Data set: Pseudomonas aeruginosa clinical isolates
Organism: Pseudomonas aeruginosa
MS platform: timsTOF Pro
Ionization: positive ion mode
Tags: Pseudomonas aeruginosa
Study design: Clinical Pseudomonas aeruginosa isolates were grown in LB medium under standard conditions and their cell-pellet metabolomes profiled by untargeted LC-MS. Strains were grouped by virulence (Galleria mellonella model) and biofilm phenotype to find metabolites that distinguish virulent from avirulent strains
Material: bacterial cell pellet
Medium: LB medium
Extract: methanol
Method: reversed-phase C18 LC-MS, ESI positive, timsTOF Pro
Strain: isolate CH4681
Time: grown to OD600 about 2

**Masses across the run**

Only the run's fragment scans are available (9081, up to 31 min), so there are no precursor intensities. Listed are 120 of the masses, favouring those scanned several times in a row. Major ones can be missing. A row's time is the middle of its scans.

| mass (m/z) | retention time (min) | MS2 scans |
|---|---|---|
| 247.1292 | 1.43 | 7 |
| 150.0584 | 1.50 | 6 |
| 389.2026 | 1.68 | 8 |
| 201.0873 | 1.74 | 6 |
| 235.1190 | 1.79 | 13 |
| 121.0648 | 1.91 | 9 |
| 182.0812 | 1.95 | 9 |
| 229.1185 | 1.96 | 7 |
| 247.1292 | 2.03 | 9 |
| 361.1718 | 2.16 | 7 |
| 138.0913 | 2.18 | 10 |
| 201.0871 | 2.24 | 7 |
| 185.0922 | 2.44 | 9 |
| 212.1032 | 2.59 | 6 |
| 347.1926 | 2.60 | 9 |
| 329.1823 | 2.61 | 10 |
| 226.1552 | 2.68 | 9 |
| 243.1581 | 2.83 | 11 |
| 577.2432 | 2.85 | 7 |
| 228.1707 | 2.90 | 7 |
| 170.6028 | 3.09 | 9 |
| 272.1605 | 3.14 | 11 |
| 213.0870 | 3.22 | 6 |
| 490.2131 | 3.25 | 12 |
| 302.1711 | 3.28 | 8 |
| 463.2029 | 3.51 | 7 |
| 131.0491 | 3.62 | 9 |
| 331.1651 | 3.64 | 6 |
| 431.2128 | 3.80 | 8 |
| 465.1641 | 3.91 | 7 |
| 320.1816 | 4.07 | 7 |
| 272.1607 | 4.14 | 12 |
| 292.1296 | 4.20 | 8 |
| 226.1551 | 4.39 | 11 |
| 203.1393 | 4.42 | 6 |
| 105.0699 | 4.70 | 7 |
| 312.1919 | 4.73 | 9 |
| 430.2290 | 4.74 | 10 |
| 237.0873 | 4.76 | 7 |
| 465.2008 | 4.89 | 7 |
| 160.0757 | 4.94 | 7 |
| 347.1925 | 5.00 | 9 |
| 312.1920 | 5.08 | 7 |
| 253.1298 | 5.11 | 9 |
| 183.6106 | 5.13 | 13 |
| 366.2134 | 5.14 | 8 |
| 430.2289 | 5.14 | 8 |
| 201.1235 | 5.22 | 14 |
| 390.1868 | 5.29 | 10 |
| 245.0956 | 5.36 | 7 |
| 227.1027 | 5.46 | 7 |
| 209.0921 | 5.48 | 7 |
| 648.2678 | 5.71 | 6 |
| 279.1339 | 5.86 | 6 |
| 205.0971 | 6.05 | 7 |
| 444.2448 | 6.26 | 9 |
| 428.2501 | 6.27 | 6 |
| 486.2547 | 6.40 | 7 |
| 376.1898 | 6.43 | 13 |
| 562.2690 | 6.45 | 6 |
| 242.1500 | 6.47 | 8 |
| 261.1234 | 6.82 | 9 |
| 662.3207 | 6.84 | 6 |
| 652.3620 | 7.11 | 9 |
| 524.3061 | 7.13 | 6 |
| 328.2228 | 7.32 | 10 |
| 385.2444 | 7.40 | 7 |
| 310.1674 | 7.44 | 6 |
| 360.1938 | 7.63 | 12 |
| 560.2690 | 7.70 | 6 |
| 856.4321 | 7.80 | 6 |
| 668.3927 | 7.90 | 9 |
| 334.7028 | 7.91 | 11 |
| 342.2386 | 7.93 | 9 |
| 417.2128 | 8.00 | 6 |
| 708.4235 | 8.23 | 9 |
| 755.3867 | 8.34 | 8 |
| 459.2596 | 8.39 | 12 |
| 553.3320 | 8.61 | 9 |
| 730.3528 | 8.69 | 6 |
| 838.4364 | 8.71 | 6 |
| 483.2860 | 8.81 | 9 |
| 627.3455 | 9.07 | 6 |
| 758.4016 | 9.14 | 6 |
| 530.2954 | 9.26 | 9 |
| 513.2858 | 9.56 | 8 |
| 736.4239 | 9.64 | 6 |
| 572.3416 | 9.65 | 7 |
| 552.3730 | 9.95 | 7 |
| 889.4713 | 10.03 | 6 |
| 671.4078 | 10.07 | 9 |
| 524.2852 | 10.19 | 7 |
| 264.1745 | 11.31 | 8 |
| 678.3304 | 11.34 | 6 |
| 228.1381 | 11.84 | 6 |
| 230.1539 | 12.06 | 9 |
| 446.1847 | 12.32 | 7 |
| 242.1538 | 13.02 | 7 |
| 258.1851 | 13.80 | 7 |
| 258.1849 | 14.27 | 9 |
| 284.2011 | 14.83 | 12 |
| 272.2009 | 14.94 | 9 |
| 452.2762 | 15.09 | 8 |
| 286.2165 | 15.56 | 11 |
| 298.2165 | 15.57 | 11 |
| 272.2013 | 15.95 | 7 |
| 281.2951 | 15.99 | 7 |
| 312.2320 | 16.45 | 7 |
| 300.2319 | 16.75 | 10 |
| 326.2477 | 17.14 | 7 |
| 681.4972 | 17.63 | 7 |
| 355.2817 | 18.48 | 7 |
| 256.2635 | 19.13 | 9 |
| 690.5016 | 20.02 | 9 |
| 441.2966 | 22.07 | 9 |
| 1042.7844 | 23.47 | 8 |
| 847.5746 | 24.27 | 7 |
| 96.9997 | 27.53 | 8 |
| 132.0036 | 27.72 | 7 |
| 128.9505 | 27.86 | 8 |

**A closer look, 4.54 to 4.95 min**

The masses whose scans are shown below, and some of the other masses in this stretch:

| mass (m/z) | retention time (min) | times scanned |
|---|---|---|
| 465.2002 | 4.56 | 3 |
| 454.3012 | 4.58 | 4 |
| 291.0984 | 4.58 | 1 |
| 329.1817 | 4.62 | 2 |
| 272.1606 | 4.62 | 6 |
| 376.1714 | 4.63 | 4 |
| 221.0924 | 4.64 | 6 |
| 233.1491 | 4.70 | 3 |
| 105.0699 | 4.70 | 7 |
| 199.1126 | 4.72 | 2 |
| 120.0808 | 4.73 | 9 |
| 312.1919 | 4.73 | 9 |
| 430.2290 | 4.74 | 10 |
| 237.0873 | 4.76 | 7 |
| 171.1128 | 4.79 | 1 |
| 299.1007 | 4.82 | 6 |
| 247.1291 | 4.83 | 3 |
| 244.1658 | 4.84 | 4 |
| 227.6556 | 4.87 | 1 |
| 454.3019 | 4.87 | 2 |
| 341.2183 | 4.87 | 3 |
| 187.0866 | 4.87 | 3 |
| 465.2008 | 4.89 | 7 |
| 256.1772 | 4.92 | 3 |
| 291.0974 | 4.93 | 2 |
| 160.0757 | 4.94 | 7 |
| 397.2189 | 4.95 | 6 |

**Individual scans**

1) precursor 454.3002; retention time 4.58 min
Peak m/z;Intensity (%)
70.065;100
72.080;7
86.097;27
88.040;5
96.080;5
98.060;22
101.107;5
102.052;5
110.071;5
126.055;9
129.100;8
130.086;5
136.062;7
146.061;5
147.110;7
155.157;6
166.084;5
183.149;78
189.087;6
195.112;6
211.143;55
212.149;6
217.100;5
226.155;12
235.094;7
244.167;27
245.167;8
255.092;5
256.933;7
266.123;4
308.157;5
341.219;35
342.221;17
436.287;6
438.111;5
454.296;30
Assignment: Likely formula C22H39N5O5 ([M+H]+, ion C22H40N5O5+). Estimated probability 0.94. Class: Polypeptides.
Fragment ions: 226.155 C11H20N3O2+; 217.100 C17H13+; 211.143 C11H19N2O2+; 195.112 C10H15N2O2+; 189.087 C7H13N2O4+; 183.149 C10H19N2O+; 136.062 C5H6N5+; 130.086 C6H12NO2+; 126.055 C6H8NO2+; 110.071 C5H8N3+; 101.107 C5H13N2+; 98.060 C5H8NO+; 96.080 C6H10N+; 88.040 C3H6NO2+; 86.097 C5H12N+; 70.065 C4H8N+
Possible structures for C22H39N5O5 [M+H]+ (probability): CCC(C)C(N)C(=O)N1CCCC1C(=O)N1CCCC1C(=O)NC(CCCCN)C(=O)O (in silico) 20%; other 80%

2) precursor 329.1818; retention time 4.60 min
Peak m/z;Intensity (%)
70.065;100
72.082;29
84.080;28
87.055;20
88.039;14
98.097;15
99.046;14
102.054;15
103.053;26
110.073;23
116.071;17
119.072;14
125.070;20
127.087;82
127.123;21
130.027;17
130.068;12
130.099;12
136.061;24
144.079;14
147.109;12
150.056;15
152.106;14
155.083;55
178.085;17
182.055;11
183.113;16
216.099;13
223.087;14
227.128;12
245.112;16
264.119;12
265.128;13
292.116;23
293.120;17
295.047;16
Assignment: Composition C14H25N4O5+; not identified further. Another ion of the same compound would help confirm this. Estimated probability 0.95.
Fragment ions: 245.112 C10H17N2O5+; 216.099 C8H14N3O4+; 183.113 C9H15N2O2+; 182.055 C7H8N3O3+; 178.085 C8H10N4O+•; 152.106 C9H14NO+; 136.061 C4H10NO4+; 127.123 C7H15N2+; 127.087 C6H11N2O+; 119.072 C8H9N+•; 116.071 C5H10NO2+; 103.053 C8H7+; 98.097 C6H12N+; 88.039 C3H6NO2+; 87.055 C3H7N2O+; 84.080 C5H10N+; 72.082 C4H10N+; 70.065 C4H8N+

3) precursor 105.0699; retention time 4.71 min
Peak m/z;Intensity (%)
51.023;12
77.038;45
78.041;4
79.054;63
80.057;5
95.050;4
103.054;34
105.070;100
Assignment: Composition C8H9+; not identified further. Estimated probability 1.00.
Fragment ions: 105.070 C8H9+ precursor; 79.054 C6H7+; 77.038 C6H5+; 51.023 C4H3+

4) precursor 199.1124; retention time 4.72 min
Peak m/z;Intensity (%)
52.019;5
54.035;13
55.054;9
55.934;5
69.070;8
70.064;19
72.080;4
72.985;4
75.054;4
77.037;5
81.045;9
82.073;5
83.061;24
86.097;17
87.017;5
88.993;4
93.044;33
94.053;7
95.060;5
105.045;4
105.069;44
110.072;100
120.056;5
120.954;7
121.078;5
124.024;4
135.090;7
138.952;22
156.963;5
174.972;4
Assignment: Fragments with one fitting formula: 105.069 C8H9+, 55.054 C4H7+. No confident formula. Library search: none.

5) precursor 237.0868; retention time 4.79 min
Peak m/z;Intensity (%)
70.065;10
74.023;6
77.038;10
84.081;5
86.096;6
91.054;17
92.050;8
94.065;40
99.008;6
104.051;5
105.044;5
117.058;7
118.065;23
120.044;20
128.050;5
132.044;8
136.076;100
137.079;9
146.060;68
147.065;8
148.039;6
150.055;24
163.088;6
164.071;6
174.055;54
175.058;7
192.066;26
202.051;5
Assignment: [M+H]+ of C11H12N2O4. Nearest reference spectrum Formylkynurenine, c1cccc(C(=O)CC(N)C(=O)O)c1NC=O; the fit is partial, so an isomer is as likely. Compound class: Organic oxygen compounds > Organooxygen compounds.
Fragment ions: 192.066 C10H10NO3+; 174.055 C10H8NO2+; 164.071 C9H10NO2+; 150.055 C8H8NO2+; 148.039 C8H6NO2+; 146.060 C9H8NO+; 136.076 C8H10NO+; 132.044 C8H6NO+; 120.044 C7H6NO+; 118.065 C8H8N+; 99.008 C4H3O3+; 94.065 C6H8N+; 91.054 C7H7+; 84.081 C5H10N+; 70.065 C4H8N+

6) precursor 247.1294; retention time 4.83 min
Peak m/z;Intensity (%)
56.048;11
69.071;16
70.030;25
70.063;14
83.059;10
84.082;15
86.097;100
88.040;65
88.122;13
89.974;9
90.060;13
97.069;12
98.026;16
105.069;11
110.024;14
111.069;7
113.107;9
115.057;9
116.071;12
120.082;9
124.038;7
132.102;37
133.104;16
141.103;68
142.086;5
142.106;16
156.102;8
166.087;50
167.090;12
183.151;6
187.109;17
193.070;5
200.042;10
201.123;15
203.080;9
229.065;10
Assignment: Tentatively aspartylleucine, CC(C)CC(NC(=O)C(N)CC(=O)O)C(=O)O or a related isomer (C10H18N2O5, [M+H]+). Estimated probability 0.60. Class: Carboxylic acids and derivatives.
Fragment ions: 201.123 C9H17N2O3+; 187.109 C8H15N2O3+; 166.087 C9H12NO2+; 156.102 C8H14NO2+; 142.086 C7H12NO2+; 141.103 C7H13N2O+; 132.102 C6H14NO2+; 120.082 C8H10N+; 116.071 C5H10NO2+; 113.107 C6H13N2+; 110.024 C5H4NO2+; 105.069 C8H9+; 88.040 C3H6NO2+; 86.097 C5H12N+; 84.082 C5H10N+; 70.030 C3H4NO+

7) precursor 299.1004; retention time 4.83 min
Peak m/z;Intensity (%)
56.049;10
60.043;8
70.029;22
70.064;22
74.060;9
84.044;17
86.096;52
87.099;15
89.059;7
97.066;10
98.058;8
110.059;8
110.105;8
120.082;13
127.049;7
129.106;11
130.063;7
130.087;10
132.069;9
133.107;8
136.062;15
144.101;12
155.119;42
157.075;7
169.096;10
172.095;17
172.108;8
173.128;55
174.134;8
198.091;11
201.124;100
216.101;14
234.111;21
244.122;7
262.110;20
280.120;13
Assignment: Likely formula C9H19N2O7P ([M+H]+, ion C9H20N2O7P+). Estimated probability 0.92. Class: Carboxylic acids and derivatives. This scan alone may not settle the call.
Fragment ions: 201.124 C9H17N2O3+; 173.128 C8H17N2O2+; 169.096 C8H13N2O2+; 144.101 C7H14NO2+; 136.062 C7H8N2O+•; 130.087 C6H12NO2+; 110.059 C6H8NO+; 89.059 C4H9O2+; 86.096 C5H12N+; 84.044 C4H6NO+; 74.060 C3H8NO+; 70.029 C3H4NO+; 56.049 C3H6N+

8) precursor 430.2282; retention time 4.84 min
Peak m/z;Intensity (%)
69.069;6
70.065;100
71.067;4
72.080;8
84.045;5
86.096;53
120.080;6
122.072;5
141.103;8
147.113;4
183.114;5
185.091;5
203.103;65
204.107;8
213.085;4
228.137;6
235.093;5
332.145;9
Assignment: Likely formula C18H31N5O7 ([M+H]+, ion C18H32N5O7+). Estimated probability 0.95. Class: Polypeptides.
Fragment ions: 332.145 C13H22N3O7+; 235.093 C8H15N2O6+; 203.103 C8H15N2O4+; 147.113 C6H15N2O2+; 141.103 C7H13N2O+; 122.072 C6H8N3+; 120.080 C8H10N+; 86.096 C5H12N+; 84.045 C4H6NO+; 72.080 C4H10N+; 70.065 C4H8N+; 69.069 C5H9+
Possible structures for C18H31N5O7 [M+H]+ (probability): CCC(C)C(N)C(=O)NC(CC(N)=O)C(=O)N1CCCC1C(=O)NC(CO)C(=O)O (in silico) 14%; other 86%

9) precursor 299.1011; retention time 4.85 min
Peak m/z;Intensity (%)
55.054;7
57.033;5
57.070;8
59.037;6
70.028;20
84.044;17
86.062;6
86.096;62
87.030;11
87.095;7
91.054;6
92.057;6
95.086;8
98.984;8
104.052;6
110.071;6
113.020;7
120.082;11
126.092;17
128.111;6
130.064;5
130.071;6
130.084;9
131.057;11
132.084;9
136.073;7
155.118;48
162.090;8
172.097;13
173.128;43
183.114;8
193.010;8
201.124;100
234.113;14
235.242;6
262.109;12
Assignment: Likely formula C9H19N2O7P ([M+H]+, ion C9H20N2O7P+). Estimated probability 0.89. Class: Carboxylic acids and derivatives.
Fragment ions: 183.114 C7H20O3P+; 173.128 C8H17N2O2+; 172.097 C8H14NO3+; 155.118 C8H15N2O+; 126.092 C7H12NO+; 120.082 C8H10N+; 98.984 H4O4P+; 95.086 C7H11+; 91.054 C7H7+; 86.096 C5H12N+; 84.044 C4H6NO+; 70.028 C3H4NO+; 57.070 C4H9+; 57.033 C3H5O+; 55.054 C4H7+
Possible structures for C9H19N2O7P [M+H]+ (probability): CC(C)CC(NC(=O)C(N)COP(=O)(O)O)C(=O)O (in silico) 7%; CCC(C)C(NC(=O)C(N)COP(=O)(O)O)C(=O)O (in silico) 4%; other 89%

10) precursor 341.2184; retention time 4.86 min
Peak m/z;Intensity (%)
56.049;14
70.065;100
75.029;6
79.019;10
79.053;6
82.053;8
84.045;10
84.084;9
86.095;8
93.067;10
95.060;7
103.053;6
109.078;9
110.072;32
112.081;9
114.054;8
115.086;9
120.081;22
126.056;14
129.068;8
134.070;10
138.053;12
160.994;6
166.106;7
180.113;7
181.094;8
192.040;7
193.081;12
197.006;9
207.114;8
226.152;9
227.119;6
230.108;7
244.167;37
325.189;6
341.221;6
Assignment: Likely formula C16H28N4O4 ([M+H]+, ion C16H29N4O4+). Estimated probability 0.81.
Fragment ions: 341.221 C16H29N4O4+ precursor; 180.113 C9H14N3O+; 138.053 C5H6N4O+•; 126.056 C6H8NO2+; 120.081 C8H10N+; 115.086 C5H11N2O+; 110.072 C5H8N3+; 103.053 C8H7+; 95.060 C5H7N2+; 86.095 C5H12N+; 84.045 C4H6NO+; 79.019 C5H3O+; 70.065 C4H8N+; 56.049 C3H6N+

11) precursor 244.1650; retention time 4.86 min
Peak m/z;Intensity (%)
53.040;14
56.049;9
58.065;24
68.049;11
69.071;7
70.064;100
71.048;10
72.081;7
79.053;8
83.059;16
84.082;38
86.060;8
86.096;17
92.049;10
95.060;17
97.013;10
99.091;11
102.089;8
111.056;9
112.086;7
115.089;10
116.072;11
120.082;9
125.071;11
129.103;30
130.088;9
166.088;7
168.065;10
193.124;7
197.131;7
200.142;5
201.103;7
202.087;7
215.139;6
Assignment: Ion formula probably C11H22N3O3+. This scan alone may not settle the call. Estimated probability 0.89.
Fragment ions: 215.139 C10H19N2O3+; 129.103 C6H13N2O+; 125.071 C6H9N2O+; 99.091 C5H11N2+; 95.060 C5H7N2+; 92.049 C6H6N+; 86.096 C5H12N+; 86.060 C4H8NO+; 84.082 C5H10N+; 83.059 C4H7N2+; 79.053 C6H7+; 72.081 C4H10N+; 71.048 C4H7O+; 70.064 C4H8N+; 68.049 C4H6N+; 58.065 C3H8N+; 56.049 C3H6N+
Possible structures for C11H21N3O3 [M+H]+ (probability): prolyllysine, NCCCCC(NC(=O)C1CCCN1)C(=O)O 11%; Lysylproline, NCCCCC(N)C(=O)N1CCCC1C(=O)O 5%; other 84%

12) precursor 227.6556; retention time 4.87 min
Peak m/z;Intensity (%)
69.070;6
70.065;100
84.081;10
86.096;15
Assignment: No confident formula. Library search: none.

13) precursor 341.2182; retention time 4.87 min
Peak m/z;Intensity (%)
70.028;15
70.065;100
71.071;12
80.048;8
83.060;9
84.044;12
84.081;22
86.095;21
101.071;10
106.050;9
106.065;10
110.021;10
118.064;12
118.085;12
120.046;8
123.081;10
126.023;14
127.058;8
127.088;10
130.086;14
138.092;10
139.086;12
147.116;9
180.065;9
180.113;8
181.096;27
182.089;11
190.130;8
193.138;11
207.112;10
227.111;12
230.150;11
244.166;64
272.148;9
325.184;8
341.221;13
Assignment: Likely formula C16H28N4O4 ([M+H]+, ion C16H29N4O4+). Estimated probability 0.81.
Fragment ions: 341.221 C16H29N4O4+ precursor; 244.166 C11H22N3O3+; 230.150 C10H20N3O3+; 207.112 C11H15N2O2+; 181.096 C9H13N2O2+; 180.113 C9H14N3O+; 180.065 C9H10NO3+; 139.086 C7H11N2O+; 138.092 C8H12NO+; 130.086 C6H12NO2+; 123.081 C8H11O+; 106.065 C7H8N+; 106.050 C3H8NO3+; 101.071 C4H9N2O+; 84.081 C5H10N+; 84.044 C4H6NO+; 83.060 C4H7N2+; 70.065 C4H8N+; 70.028 C3H4NO+
Possible structures for C16H28N4O4 [M+H]+ (probability): prolylprolyllysine, NCCCCC(NC(=O)C1CCCN1C(=O)C1CCCN1)C(=O)O 20%; Pro-Lys-Pro, NCCCCC(NC(=O)C1CCCN1)C(=O)N1CCCC1C(=O)O 5%; other 75%

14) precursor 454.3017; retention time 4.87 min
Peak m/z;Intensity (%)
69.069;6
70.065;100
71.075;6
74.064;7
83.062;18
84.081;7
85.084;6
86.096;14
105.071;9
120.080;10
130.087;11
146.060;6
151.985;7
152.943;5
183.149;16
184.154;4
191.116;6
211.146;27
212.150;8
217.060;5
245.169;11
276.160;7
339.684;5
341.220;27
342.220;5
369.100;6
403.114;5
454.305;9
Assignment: Ion formula probably C22H40N5O5+. Estimated probability 0.58.
Fragment ions: 454.305 C22H40N5O5+ precursor; 276.160 C16H22NO3+; 217.060 C11H9N2O3+; 183.149 C10H19N2O+; 146.060 C9H8NO+; 130.087 C6H12NO2+; 120.080 C8H10N+; 86.096 C5H12N+; 84.081 C5H10N+; 70.065 C4H8N+; 69.069 C5H9+

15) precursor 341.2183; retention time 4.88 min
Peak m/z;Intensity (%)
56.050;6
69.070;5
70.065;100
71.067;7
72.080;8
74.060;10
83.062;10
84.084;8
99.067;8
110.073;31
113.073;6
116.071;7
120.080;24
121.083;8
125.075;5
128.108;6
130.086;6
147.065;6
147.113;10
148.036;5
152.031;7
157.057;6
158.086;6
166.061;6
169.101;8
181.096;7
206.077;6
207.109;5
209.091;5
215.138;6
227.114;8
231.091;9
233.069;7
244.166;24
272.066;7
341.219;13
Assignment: Likely formula C16H28N4O4 ([M+H]+, ion C16H29N4O4+). Estimated probability 0.81.
Fragment ions: 341.219 C16H29N4O4+ precursor; 244.166 C11H22N3O3+; 227.114 C9H15N4O3+; 209.091 C10H13N2O3+; 207.109 C6H15N4O4+; 181.096 C9H13N2O2+; 169.101 C13H13+; 166.061 C7H8N3O2+; 147.113 C6H15N2O2+; 147.065 C6H11O4+; 130.086 C6H12NO2+; 128.108 C7H14NO+; 120.080 C8H10N+; 116.071 C5H10NO2+; 74.060 C3H8NO+; 70.065 C4H8N+; 69.070 C5H9+; 56.050 C3H6N+
Possible structures for C16H28N4O4 [M+H]+ (probability): Pro-Lys-Pro, NCCCCC(NC(=O)C1CCCN1)C(=O)N1CCCC1C(=O)O 7%; prolylprolyllysine, NCCCCC(NC(=O)C1CCCN1C(=O)C1CCCN1)C(=O)O 6%; Lys-Pro-Pro, NCCCCC(N)C(=O)N1CCCC1C(=O)N1CCCC1C(=O)O 4%; other 83%

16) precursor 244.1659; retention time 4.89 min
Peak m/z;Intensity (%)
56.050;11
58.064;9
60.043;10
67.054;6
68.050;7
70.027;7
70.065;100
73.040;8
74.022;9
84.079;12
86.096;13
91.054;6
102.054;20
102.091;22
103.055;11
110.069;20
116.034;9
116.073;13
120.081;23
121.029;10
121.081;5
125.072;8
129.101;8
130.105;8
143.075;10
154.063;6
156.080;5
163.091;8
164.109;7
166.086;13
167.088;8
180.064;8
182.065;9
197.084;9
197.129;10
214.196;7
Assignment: Composition C11H22N3O3+; not identified further. This scan alone may not settle the call. Estimated probability 0.91.
Fragment ions: 197.129 C10H17N2O2+; 166.086 C9H12NO2+; 125.072 C6H9N2O+; 121.029 C7H5O2+; 120.081 C8H10N+; 116.034 C4H6NO3+; 103.055 C8H7+; 102.091 C5H12NO+; 102.054 C4H8NO2+; 91.054 C7H7+; 86.096 C5H12N+; 73.040 C2H5N2O+; 70.065 C4H8N+; 68.050 C4H6N+; 67.054 C5H7+; 56.050 C3H6N+
Possible structures for C11H21N3O3 [M+H]+ (probability): prolyllysine, NCCCCC(NC(=O)C1CCCN1)C(=O)O 11%; Lysylproline, NCCCCC(N)C(=O)N1CCCC1C(=O)O 5%; other 84%

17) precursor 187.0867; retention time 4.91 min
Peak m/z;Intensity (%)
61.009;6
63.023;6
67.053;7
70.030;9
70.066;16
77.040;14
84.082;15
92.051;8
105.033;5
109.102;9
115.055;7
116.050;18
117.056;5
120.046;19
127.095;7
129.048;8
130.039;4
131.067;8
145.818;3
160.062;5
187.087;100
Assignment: Ion formula probably C11H11N2O+. This scan alone may not settle the call.

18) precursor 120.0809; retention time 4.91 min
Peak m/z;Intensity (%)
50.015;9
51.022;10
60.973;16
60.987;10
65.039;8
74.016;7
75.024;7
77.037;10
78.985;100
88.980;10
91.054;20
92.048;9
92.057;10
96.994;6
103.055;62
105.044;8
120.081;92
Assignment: Composition C8H10N+; not identified further. This scan alone may not settle the call.

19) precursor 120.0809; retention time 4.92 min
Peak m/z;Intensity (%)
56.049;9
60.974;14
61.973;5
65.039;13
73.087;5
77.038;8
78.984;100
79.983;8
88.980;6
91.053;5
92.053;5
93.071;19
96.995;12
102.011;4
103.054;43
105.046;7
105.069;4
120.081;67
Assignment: Composition C8H10N+; not identified further. This scan alone may not settle the call.

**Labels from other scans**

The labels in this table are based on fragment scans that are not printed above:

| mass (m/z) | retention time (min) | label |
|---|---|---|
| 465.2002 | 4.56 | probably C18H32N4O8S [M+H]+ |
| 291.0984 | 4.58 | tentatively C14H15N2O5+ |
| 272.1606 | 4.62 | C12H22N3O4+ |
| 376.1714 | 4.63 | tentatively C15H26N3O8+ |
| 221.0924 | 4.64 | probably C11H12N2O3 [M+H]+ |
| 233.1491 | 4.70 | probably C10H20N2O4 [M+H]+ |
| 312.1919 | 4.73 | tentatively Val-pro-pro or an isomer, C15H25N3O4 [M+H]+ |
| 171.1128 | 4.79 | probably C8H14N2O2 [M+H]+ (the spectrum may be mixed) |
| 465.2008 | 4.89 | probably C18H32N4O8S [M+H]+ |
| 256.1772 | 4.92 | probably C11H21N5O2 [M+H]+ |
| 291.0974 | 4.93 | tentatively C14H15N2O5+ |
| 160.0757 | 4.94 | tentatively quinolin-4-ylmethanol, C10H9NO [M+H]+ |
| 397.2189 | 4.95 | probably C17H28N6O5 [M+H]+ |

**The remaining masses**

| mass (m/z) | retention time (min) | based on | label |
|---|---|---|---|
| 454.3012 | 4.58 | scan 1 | probably C22H39N5O5 [M+H]+ |
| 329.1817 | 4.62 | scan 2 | probably C14H25N4O5+ |
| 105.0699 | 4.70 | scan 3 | C8H9+ |
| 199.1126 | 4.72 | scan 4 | no label |
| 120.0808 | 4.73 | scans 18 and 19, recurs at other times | probably C8H10N+ (perhaps background, or a peak's tail) |
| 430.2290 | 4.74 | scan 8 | probably C18H31N5O7 [M+H]+ |
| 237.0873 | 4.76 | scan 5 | tentatively Formylkynurenine or an isomer, C11H12N2O4 [M+H]+ |
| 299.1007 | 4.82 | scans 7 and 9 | probably C9H19N2O7P [M+H]+ |
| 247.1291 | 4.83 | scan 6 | tentatively aspartylleucine or an isomer, C10H18N2O5 [M+H]+ |
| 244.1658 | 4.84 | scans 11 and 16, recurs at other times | tentatively C11H22N3O3+ (perhaps background, or a peak's tail) |
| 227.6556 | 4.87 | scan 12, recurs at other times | no label (perhaps background, or a peak's tail) |
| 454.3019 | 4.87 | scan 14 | tentatively C22H40N5O5+ |
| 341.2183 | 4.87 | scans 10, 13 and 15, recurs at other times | probably C16H28N4O4 [M+H]+ (perhaps background, or a peak's tail) |
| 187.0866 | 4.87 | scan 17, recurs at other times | tentatively C11H11N2O+ (perhaps background, or a peak's tail) |